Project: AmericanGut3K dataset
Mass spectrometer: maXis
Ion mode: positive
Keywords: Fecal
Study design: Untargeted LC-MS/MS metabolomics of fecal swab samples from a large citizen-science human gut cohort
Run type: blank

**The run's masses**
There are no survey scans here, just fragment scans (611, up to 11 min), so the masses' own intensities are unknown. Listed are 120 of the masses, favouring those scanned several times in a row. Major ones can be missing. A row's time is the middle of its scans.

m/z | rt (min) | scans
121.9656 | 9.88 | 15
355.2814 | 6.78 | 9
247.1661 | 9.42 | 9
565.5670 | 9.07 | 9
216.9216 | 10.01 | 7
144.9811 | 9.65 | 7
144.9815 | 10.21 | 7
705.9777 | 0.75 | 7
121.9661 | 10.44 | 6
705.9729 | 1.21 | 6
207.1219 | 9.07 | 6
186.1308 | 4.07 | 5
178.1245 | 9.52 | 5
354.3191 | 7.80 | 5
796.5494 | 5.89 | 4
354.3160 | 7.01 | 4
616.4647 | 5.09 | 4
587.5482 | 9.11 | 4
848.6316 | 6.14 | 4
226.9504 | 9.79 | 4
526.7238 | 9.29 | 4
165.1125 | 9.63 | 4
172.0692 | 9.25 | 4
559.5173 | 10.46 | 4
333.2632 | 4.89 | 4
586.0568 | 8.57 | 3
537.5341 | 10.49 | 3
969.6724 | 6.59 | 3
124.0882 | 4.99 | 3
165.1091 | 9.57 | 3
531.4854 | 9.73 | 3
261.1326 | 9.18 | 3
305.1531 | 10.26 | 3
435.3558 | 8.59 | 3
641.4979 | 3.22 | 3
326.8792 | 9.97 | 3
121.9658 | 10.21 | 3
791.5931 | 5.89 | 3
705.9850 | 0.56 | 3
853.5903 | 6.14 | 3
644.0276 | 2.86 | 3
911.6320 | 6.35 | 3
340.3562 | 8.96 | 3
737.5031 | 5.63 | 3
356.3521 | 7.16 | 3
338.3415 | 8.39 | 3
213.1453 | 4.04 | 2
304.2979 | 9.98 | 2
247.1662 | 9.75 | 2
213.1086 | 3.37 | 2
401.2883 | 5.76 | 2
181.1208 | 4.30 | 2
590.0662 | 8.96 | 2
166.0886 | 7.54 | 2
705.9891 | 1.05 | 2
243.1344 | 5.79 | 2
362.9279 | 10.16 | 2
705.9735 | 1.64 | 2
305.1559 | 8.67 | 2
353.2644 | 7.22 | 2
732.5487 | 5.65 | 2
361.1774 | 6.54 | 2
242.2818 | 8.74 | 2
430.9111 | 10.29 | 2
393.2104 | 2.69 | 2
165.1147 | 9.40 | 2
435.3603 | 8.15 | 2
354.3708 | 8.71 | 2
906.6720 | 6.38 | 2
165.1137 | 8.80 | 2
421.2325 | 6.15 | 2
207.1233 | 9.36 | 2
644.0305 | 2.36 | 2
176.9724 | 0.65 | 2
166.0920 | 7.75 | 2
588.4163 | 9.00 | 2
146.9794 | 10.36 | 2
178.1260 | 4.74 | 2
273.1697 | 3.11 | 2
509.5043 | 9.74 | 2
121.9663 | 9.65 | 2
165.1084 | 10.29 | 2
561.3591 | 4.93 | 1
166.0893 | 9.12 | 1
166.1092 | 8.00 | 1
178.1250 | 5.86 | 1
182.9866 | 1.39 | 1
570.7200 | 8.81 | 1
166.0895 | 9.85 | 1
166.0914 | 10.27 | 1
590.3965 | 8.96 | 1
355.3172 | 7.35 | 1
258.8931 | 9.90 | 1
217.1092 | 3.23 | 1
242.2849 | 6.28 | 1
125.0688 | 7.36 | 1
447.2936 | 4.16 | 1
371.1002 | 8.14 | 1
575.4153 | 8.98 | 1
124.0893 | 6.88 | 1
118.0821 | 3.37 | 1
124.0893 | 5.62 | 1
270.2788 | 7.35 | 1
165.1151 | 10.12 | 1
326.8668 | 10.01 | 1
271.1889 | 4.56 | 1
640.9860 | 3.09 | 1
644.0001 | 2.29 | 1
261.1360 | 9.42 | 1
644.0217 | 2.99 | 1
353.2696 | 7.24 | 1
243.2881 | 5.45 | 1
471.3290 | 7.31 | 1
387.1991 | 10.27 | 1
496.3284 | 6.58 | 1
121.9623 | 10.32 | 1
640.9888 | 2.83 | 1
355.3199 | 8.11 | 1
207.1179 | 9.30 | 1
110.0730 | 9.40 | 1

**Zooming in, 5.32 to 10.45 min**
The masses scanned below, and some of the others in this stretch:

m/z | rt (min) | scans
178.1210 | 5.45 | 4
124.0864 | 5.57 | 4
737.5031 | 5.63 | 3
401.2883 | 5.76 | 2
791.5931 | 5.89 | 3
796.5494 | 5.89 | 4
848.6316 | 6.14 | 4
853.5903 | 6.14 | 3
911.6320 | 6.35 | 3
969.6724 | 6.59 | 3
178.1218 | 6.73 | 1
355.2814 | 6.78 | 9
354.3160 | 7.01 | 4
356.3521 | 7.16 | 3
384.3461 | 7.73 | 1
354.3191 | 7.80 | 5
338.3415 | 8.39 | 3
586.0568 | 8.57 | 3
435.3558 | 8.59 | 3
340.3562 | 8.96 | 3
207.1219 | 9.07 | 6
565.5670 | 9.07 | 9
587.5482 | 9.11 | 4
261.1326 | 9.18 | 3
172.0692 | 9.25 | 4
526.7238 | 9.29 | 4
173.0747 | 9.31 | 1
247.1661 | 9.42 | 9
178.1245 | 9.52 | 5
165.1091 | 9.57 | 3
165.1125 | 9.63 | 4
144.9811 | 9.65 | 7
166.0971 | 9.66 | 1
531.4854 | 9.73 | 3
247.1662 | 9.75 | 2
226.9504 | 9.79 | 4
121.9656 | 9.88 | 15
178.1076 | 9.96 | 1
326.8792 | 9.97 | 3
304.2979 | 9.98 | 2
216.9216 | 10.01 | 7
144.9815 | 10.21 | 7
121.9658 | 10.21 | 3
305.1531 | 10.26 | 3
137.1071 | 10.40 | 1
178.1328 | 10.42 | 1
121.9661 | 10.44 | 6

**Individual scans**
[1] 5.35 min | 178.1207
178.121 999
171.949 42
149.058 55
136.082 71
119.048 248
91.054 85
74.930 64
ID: Ion formula probably C9H17NNaO+. This scan alone may not settle the call.

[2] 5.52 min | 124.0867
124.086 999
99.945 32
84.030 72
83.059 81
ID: The ion is C6H10N3+. This scan alone may not settle the call.

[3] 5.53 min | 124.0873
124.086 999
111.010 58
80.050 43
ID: Ion formula probably C6H10N3+. This scan alone may not settle the call.

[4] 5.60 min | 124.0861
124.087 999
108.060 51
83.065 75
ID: The ion is C6H10N3+. This scan alone may not settle the call.

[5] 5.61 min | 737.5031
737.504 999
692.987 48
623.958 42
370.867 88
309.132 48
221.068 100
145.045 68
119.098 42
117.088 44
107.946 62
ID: The ion is C36H74NaO13+. Another ion of the same compound would help confirm this.

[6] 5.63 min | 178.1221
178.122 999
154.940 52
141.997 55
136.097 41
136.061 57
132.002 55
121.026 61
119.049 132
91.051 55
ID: The ion is C11H16NO+.

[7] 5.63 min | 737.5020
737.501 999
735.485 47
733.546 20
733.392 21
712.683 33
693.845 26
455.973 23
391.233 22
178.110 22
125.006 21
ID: Ion formula probably C36H74NaO13+. Another ion of the same compound would help confirm this.

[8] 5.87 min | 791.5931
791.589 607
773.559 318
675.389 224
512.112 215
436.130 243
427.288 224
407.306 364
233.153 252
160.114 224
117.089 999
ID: Ion formula probably C42H84N2O9P+. This scan alone may not settle the call.

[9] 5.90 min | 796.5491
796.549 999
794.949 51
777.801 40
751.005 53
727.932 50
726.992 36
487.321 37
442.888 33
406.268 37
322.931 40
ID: Ion formula probably C42H80NNaO9P+. Another ion of the same compound would help confirm this.

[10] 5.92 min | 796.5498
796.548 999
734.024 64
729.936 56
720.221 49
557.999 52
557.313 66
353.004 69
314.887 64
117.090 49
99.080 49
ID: Ion formula probably C42H80NNaO9P+. Another ion of the same compound would help confirm this.

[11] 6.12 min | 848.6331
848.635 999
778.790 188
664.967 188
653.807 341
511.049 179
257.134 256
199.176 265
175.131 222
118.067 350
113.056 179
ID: Ion formula probably C42H90NO15+. This scan alone may not settle the call. Some main peaks are unassigned, so the spectrum may be mixed.

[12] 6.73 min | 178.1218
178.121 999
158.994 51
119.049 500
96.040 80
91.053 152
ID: Peaks explained: 119.049 C8H7O+, 91.053 C7H7+. The ion is C11H16NO+. (p = 0.94)

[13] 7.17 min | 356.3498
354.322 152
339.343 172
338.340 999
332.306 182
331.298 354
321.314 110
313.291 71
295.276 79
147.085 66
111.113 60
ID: Likely formula C22H45NO2 ([M+H]+, ion C22H46NO2+). (p = 0.93)

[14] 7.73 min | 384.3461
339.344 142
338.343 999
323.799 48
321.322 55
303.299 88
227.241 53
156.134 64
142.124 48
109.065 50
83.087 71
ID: The ion is C23H46NO3+. (p = 0.97)

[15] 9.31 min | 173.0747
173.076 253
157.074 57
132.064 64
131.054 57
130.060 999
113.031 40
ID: Ion formula probably C6H10N3O3+. What was isolated is the M+1 isotope of that ion.

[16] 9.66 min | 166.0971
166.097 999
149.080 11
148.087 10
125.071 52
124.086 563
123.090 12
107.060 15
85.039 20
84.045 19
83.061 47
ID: Assigned ions: 125.071 C6H9N2O+, 124.086 C6H10N3+, 83.061 C4H7N2+. Likely formula C8H11N3O ([M+H]+, ion C8H12N3O+). (p = 0.97). Likely class: Organonitrogen compounds.
Candidates for C8H11N3O [M+H]+, with the chance of each: N-(4,6-dimethylpyrimidin-2-yl)acetamide, CC(=O)Nc1nc(C)cc(C)n1 0.05 | N-(2,5-dimethylpyrimidin-4-yl)acetamide, CC(=O)Nc1nc(C)ncc1C (in silico) 0.05 | none of these 0.90

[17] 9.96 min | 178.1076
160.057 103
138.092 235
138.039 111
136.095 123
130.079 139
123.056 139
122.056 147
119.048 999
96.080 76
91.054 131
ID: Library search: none. No formula scored well. Small ions: 136.095 C5H14NO3+.

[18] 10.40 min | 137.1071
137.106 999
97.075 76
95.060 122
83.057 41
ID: Peaks explained: 97.075 C5H9N2+, 95.060 C5H7N2+. Likely formula C8H12N2 ([M+H]+, ion C8H13N2+). (p = 0.92)

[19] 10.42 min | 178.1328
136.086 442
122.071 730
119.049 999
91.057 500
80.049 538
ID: Fragments: 122.071 C6H8N3+, 80.049 C5H6N+. Ion formula probably C10H16N3+. (p = 0.54)

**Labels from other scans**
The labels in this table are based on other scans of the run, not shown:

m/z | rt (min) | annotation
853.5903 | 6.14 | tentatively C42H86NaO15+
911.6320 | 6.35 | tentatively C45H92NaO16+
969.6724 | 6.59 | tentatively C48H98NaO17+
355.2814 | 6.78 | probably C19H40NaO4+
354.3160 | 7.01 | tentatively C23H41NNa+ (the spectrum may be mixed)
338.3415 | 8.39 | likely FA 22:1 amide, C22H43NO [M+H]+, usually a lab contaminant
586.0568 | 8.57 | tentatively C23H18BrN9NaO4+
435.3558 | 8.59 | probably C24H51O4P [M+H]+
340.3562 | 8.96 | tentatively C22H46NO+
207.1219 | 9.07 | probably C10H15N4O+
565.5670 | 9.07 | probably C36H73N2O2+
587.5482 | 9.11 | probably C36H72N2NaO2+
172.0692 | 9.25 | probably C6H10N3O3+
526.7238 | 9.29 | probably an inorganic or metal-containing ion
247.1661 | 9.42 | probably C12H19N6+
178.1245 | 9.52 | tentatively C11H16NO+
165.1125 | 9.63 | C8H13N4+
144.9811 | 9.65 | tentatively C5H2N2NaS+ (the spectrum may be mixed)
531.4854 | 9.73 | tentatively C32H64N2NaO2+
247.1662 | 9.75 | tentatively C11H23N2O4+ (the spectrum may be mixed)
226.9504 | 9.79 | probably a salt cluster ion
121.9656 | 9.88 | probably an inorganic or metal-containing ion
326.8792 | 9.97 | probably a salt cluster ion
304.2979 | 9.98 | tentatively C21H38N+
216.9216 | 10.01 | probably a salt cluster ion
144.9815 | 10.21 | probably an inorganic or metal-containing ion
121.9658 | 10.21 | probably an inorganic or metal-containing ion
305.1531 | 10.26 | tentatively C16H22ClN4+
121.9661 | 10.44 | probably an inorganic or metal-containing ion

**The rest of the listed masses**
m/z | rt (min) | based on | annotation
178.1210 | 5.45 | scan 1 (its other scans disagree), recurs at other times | tentatively C9H17NNaO+ (perhaps background, or a peak's tail)
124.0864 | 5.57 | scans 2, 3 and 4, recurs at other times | probably C6H10N3+ (perhaps background, or a peak's tail)
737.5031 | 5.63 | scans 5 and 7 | probably C36H74NaO13+
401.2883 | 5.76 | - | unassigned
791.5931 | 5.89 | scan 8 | tentatively C42H84N2O9P+
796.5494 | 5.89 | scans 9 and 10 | tentatively C42H80NNaO9P+
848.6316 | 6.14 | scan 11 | tentatively C42H90NO15+ (the spectrum may be mixed)
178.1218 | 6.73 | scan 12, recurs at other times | C11H16NO+ (perhaps background, or a peak's tail)
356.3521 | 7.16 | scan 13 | probably C22H45NO2 [M+H]+
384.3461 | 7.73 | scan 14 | C23H46NO3+
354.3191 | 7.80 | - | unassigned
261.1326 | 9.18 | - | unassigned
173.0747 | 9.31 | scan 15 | perhaps an isotope peak of C6H10N3O3+
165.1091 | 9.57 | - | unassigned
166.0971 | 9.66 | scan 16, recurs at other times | probably C8H11N3O [M+H]+ (perhaps background, or a peak's tail)
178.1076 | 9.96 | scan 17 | unassigned
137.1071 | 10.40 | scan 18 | probably C8H12N2 [M+H]+
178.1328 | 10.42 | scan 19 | tentatively C10H16N3+